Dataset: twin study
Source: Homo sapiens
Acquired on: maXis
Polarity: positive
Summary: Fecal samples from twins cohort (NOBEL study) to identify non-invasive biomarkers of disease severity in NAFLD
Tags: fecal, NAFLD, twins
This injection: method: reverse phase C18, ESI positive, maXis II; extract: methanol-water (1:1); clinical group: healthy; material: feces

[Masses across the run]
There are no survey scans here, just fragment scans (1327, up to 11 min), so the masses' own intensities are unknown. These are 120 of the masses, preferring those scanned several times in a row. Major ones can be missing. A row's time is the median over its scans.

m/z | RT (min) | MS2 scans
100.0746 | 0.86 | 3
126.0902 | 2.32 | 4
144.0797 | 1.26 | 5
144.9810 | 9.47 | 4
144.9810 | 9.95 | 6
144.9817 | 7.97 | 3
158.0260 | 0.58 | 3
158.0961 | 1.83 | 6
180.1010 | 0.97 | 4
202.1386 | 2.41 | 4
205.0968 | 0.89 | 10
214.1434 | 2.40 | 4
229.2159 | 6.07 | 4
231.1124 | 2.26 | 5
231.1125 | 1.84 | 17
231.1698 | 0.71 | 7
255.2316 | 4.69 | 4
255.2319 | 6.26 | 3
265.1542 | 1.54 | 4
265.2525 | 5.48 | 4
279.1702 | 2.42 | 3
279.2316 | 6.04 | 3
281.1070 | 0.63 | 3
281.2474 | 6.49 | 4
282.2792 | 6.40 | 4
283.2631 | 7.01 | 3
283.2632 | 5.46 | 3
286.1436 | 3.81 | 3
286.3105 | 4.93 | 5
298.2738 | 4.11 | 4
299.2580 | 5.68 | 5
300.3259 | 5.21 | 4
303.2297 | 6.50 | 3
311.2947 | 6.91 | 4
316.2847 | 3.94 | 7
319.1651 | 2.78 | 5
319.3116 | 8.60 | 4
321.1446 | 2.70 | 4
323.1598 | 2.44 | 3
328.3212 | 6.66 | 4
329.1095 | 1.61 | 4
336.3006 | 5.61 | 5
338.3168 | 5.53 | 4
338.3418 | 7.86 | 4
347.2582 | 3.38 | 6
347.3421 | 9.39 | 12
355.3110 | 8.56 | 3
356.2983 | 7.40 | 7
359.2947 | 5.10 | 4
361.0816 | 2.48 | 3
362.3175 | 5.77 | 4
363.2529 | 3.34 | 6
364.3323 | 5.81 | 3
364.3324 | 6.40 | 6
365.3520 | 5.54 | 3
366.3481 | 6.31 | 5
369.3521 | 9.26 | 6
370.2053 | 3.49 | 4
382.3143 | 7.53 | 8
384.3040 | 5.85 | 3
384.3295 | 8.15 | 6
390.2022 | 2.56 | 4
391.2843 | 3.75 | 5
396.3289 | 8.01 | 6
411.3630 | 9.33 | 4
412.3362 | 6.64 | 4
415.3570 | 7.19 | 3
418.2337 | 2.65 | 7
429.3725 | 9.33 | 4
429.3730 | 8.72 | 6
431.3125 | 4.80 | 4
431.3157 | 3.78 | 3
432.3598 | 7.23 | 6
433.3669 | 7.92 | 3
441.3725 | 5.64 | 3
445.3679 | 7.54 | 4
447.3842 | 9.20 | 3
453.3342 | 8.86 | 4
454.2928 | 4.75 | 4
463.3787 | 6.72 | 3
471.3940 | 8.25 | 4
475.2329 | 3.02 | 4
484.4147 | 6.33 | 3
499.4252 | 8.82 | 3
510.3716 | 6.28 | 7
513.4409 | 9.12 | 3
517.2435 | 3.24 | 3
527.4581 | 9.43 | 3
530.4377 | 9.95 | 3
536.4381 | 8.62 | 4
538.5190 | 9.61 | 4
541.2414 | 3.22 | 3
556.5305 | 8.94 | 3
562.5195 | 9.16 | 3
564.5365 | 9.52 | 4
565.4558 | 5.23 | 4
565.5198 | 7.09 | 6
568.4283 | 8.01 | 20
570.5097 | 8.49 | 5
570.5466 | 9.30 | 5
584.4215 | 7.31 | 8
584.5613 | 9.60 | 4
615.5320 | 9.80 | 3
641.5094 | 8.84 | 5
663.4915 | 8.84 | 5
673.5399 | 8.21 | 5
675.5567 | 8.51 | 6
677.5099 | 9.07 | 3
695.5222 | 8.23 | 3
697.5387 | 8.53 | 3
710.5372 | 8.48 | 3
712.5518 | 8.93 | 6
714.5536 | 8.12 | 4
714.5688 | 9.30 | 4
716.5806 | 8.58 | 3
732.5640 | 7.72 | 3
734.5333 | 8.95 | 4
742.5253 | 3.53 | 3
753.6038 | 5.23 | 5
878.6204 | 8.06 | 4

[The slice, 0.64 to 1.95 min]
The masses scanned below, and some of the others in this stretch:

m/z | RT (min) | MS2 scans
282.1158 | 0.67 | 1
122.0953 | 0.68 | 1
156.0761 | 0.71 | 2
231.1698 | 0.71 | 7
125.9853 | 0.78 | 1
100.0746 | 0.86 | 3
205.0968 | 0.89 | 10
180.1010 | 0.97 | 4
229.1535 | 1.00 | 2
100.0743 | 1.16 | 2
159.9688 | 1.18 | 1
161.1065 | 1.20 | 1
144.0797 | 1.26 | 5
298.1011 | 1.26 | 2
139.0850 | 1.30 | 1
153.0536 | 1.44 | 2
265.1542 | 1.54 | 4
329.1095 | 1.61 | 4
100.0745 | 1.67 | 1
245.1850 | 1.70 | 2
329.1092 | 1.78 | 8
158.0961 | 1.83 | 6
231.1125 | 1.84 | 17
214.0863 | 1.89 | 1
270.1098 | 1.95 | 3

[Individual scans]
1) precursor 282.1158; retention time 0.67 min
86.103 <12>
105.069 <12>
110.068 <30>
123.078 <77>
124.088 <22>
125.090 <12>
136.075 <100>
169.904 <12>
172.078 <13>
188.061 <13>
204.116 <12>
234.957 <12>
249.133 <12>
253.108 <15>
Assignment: By mass alone: 136.075 C8H10NO+, 105.069 C8H9+. Commonly read as 136.075 (tyrosine immonium), though other structures fit.

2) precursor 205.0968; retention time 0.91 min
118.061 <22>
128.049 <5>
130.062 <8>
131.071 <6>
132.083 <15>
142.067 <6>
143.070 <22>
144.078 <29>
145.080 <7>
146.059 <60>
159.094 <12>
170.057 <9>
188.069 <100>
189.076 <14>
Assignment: Likely Tryptophan, NC(Cc1c[nH]c2ccccc12)C(=O)O (C11H12N2O2, [M+H]+). A better scan would help confirm this. Estimated probability 0.79.
Candidates for C11H12N2O2 [M+H]+, with the chance of each:
- Tryptophan, NC(Cc1c[nH]c2ccccc12)C(=O)O 79%
- something else 21%
Peak formulas, by exact mass:
- 128.049 C9H6N+
- 146.059 C9H8NO+
- 188.069 C11H10NO2+

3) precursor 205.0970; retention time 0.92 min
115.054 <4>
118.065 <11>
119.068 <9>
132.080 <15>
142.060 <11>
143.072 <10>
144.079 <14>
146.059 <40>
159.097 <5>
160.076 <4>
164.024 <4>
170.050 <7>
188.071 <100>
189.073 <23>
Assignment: The ion is C11H13N2O2+. A better scan would help confirm this.

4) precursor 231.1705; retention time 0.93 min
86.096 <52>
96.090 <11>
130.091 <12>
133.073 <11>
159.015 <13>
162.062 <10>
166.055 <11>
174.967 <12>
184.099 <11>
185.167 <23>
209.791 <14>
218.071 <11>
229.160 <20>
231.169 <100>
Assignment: Tentative composition C11H23N2O3+.

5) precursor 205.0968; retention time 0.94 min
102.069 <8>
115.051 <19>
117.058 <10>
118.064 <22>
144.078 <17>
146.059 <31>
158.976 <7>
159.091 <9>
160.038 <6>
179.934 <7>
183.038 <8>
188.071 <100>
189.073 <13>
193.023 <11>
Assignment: The ion is C11H13N2O2+. A better scan would help confirm this.

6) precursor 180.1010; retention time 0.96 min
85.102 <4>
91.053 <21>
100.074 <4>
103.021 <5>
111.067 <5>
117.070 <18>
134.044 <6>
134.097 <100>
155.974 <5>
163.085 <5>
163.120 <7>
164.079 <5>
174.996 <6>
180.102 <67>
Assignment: Ion C10H14NO2+, likely [M+H]+ of C10H13NO2; structure open. A better scan would help confirm this. Estimated probability 0.82.
Peak formulas, by exact mass:
- 91.053 C7H7+
- 117.070 C9H9+
- 134.097 C9H12N+
- 180.102 C10H14NO2+ (precursor)

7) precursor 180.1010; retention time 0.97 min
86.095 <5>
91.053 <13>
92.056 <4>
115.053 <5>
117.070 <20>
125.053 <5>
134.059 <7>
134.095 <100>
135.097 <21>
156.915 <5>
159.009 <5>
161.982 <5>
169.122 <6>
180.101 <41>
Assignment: Ion C10H14NO2+, likely [M+H]+ of C10H13NO2; structure open. A better scan would help confirm this. Estimated probability 0.82.
Peak formulas, by exact mass:
- 115.053 C9H7+
- 134.059 C8H8NO+
- 134.095 C9H12N+
- 180.101 C10H14NO2+ (precursor)

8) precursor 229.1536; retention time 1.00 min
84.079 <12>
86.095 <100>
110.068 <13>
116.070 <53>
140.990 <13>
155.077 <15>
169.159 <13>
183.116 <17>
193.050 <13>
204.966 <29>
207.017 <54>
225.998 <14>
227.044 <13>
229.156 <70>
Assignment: By mass alone: 116.070 C5H10NO2+.

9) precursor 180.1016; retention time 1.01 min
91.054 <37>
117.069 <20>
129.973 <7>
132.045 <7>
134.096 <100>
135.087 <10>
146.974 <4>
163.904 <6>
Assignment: Likely Homophenylalanine, NC(CCc1ccccc1)C(=O)O (C10H13NO2, [M+H]+). Estimated probability 0.79.
Candidates for C10H13NO2 [M+H]+, with the chance of each:
- Homophenylalanine, NC(CCc1ccccc1)C(=O)O 79%
- something else 21%
Peak formulas, by exact mass:
- 91.054 C7H7+ benzyl/tropylium
- 117.069 C9H9+
- 134.096 C9H12N+

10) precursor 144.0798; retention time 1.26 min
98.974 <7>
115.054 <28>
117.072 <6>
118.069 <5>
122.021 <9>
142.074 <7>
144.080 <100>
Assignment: The ion is C10H10N+. A better scan would help confirm this.

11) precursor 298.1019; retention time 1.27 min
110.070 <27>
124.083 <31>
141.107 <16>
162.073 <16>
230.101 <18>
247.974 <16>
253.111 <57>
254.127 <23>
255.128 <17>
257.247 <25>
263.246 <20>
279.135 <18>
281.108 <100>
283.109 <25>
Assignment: By mass alone: 110.070 C5H8N3+. Commonly read as 110.070 (histidine immonium), though other structures fit.

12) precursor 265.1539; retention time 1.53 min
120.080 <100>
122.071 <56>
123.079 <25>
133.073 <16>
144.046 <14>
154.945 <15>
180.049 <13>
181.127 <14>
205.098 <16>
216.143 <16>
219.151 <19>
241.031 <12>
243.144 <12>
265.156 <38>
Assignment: Tentative composition C14H21N2O3+.

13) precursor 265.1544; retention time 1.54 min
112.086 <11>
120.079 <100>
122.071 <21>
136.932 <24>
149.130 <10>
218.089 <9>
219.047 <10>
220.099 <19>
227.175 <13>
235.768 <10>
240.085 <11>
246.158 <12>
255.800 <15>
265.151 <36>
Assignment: Tentative composition C14H21N2O3+.

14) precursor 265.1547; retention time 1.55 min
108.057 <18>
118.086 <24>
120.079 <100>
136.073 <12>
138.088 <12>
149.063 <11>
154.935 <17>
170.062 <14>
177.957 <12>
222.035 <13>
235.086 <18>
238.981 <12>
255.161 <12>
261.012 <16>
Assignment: Ion C14H21N2O3+, likely [M+H]+ of C14H20N2O3; structure open.

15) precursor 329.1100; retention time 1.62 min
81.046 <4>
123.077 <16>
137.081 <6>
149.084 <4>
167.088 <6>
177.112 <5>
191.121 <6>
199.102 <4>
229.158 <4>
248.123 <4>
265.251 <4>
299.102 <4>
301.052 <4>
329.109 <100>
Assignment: Not annotated.

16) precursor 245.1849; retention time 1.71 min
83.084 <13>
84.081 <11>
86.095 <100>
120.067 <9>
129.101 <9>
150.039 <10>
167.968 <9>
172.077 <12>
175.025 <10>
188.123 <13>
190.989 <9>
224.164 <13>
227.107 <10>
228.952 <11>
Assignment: Ion C12H25N2O3+, likely [M+H]+ of C12H24N2O3; structure open. Estimated probability 0.73. Class: Carboxylic acids and derivatives.
Candidates for C12H24N2O3 [M+H]+, with the chance of each:
- Leucylleucine, CC(C)CC(N)C(=O)NC(CC(C)C)C(=O)O 9%
- H-Leu-Ile-OH, CCC(C)C(NC(=O)C(N)CC(C)C)C(=O)O 4%
- something else 87%
Peak formulas, by exact mass:
- 86.095 C5H12N+
- 129.101 C6H13N2O+

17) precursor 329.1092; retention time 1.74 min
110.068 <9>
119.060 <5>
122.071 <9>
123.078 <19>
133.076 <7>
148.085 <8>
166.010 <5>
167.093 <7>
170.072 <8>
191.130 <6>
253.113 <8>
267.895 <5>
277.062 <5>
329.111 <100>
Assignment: By mass alone: 119.060 C7H7N2+.

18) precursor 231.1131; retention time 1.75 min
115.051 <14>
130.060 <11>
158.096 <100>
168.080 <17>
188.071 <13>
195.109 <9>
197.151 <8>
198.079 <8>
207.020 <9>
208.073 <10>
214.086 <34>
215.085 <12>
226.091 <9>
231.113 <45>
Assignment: Ion C13H15N2O2+, likely [M+H]+ of C13H14N2O2; structure open. Estimated probability 0.73.
Candidates for C13H14N2O2 [M+H]+, with the chance of each:
- Tetrahydroharman-3-carboxylic acid, CC1NC(C(=O)O)Cc2c1[nH]c1ccccc21 16%
- something else 84%
Peak formulas, by exact mass:
- 158.096 C11H12N+
- 168.080 C12H10N+
- 214.086 C13H12NO2+
- 231.113 C13H15N2O2+ (precursor)

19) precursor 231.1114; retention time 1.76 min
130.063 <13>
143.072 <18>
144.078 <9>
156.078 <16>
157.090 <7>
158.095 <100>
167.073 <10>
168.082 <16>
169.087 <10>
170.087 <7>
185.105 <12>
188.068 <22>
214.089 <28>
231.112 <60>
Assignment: [M+H]+ of C13H14N2O2; best candidate, uncertain: Tetrahydroharman-3-carboxylic acid, CC1NC(C(=O)O)Cc2c1[nH]c1ccccc21. Estimated probability 0.70. Class: Harmala alkaloids. A better scan would help confirm this.
Candidates for C13H14N2O2 [M+H]+, with the chance of each:
- Tetrahydroharman-3-carboxylic acid, CC1NC(C(=O)O)Cc2c1[nH]c1ccccc21 70%
- something else 30%
Peak formulas, by exact mass:
- 143.072 C10H9N+•
- 158.095 C11H12N+
- 231.112 C13H15N2O2+ (precursor)

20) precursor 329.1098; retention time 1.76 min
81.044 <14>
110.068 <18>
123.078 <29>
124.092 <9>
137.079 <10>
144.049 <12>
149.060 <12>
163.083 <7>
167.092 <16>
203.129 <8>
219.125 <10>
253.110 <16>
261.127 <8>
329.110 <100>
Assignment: By mass alone: 81.044 C4H5N2+.

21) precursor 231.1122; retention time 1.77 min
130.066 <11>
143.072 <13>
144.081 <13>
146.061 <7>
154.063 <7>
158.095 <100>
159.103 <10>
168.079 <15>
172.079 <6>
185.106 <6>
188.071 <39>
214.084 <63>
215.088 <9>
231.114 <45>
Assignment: Likely Tetrahydroharman-3-carboxylic acid, CC1NC(C(=O)O)Cc2c1[nH]c1ccccc21 (C13H14N2O2, [M+H]+). Estimated probability 0.77. Class: Harmala alkaloids. A better scan would help confirm this.
Candidates for C13H14N2O2 [M+H]+, with the chance of each:
- Tetrahydroharman-3-carboxylic acid, CC1NC(C(=O)O)Cc2c1[nH]c1ccccc21 77%
- something else 23%
Peak formulas, by exact mass:
- 143.072 C10H9N+•
- 158.095 C11H12N+
- 159.103 C11H13N+•
- 168.079 C12H10N+
- 185.106 C12H13N2+
- 214.084 C13H12NO2+
- 231.114 C13H15N2O2+ (precursor)

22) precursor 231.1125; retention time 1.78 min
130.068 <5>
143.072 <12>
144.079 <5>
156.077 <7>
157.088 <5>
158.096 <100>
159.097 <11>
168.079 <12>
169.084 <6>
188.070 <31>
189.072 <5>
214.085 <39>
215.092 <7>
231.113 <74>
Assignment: Likely Tetrahydroharman-3-carboxylic acid, CC1NC(C(=O)O)Cc2c1[nH]c1ccccc21 (C13H14N2O2, [M+H]+). Estimated probability 0.73. Class: Harmala alkaloids.
Candidates for C13H14N2O2 [M+H]+, with the chance of each:
- Tetrahydroharman-3-carboxylic acid, CC1NC(C(=O)O)Cc2c1[nH]c1ccccc21 73%
- something else 27%
Peak formulas, by exact mass:
- 143.072 C10H9N+•
- 144.079 C10H10N+
- 158.096 C11H12N+
- 188.070 C11H10NO2+
- 214.085 C13H12NO2+
- 231.113 C13H15N2O2+ (precursor)

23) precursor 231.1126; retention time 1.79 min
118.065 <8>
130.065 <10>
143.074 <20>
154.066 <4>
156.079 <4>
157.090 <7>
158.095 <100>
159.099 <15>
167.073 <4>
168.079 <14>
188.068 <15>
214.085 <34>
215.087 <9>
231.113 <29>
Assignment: Likely Tetrahydroharman-3-carboxylic acid, CC1NC(C(=O)O)Cc2c1[nH]c1ccccc21 (C13H14N2O2, [M+H]+). A better scan would help confirm this. Estimated probability 0.80.
Candidates for C13H14N2O2 [M+H]+, with the chance of each:
- Tetrahydroharman-3-carboxylic acid, CC1NC(C(=O)O)Cc2c1[nH]c1ccccc21 80%
- something else 20%
Peak formulas, by exact mass:
- 118.065 C8H8N+
- 130.065 C9H8N+ indolylmethyl (quinolinium)
- 156.079 C11H10N+
- 158.095 C11H12N+
- 168.079 C12H10N+
- 214.085 C13H12NO2+
- 231.113 C13H15N2O2+ (precursor)

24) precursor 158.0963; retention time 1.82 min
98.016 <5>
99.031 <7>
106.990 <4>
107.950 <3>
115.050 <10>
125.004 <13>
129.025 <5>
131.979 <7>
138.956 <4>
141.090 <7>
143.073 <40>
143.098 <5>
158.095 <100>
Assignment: The ion is C11H12N+. May be an in-source fragment.

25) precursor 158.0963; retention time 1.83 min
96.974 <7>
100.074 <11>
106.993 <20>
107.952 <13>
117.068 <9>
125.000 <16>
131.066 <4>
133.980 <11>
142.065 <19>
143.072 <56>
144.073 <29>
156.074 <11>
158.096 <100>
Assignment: The ion is C11H12N+. May be an in-source fragment.

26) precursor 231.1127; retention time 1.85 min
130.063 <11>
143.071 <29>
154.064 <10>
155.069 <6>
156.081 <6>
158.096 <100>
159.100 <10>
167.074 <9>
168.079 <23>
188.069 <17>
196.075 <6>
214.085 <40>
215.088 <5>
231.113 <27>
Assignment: [M+H]+ of C13H14N2O2; best candidate, uncertain: Tetrahydroharman-3-carboxylic acid, CC1NC(C(=O)O)Cc2c1[nH]c1ccccc21. A better scan would help confirm this. Estimated probability 0.68.
Candidates for C13H14N2O2 [M+H]+, with the chance of each:
- Tetrahydroharman-3-carboxylic acid, CC1NC(C(=O)O)Cc2c1[nH]c1ccccc21 68%
- CC1c2c([nH]c3ccccc23)CNC1C(=O)O 3%
- something else 29%
Peak formulas, by exact mass:
- 154.064 C11H8N+
- 158.096 C11H12N+
- 168.079 C12H10N+
- 196.075 C13H10NO+
- 214.085 C13H12NO2+
- 231.113 C13H15N2O2+ (precursor)

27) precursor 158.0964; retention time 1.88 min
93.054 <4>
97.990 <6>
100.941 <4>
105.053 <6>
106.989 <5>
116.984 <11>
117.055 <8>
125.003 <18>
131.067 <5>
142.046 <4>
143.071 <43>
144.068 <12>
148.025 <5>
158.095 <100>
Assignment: Tentative composition C11H12N+. May be an in-source fragment.

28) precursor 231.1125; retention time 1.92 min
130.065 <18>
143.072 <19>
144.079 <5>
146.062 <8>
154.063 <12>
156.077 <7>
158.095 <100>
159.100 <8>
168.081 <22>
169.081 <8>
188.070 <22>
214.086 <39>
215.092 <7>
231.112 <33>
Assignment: Likely Tetrahydroharman-3-carboxylic acid, CC1NC(C(=O)O)Cc2c1[nH]c1ccccc21 (C13H14N2O2, [M+H]+). Estimated probability 0.80. Class: Harmala alkaloids. A better scan would help confirm this.
Candidates for C13H14N2O2 [M+H]+, with the chance of each:
- Tetrahydroharman-3-carboxylic acid, CC1NC(C(=O)O)Cc2c1[nH]c1ccccc21 80%
- something else 20%
Peak formulas, by exact mass:
- 130.065 C9H8N+ indolylmethyl (quinolinium)
- 143.072 C10H9N+•
- 158.095 C11H12N+
- 188.070 C11H10NO2+
- 214.086 C13H12NO2+
- 231.112 C13H15N2O2+ (precursor)

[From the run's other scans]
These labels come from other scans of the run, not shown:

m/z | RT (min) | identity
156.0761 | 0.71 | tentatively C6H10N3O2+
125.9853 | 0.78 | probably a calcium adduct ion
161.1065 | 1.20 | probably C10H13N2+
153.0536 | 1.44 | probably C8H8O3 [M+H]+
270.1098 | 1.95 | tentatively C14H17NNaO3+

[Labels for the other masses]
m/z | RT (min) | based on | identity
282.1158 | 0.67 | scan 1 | unassigned
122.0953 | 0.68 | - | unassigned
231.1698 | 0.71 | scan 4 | tentatively C11H23N2O3+
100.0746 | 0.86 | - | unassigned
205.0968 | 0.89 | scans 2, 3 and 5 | likely Tryptophan, C11H12N2O2 [M+H]+
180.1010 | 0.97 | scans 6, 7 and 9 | likely Homophenylalanine, C10H13NO2 [M+H]+
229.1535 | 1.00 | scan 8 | unassigned
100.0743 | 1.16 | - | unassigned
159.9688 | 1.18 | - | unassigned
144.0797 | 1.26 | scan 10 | probably C10H10N+
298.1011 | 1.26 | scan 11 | unassigned
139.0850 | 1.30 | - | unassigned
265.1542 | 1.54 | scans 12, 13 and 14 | probably C14H20N2O3 [M+H]+
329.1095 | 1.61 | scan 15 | unassigned
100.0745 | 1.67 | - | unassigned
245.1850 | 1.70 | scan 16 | probably C12H24N2O3 [M+H]+
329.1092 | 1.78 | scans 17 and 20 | unassigned
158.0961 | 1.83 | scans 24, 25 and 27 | probably C11H12N+
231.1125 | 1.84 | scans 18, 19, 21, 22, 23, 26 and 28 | likely Tetrahydroharman-3-carboxylic acid, C13H14N2O2 [M+H]+
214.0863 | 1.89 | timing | probably [M+H-NH3]+ of the molecule that gives 231.1125 (likely Tetrahydroharman-3-carboxylic acid)

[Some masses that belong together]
- At 1.84 min, 2 masses probably come from one molecule, likely Tetrahydroharman-3-carboxylic acid (C13H14N2O2): 231.1125 [M+H]+ and 214.0863 [M+H-NH3]+.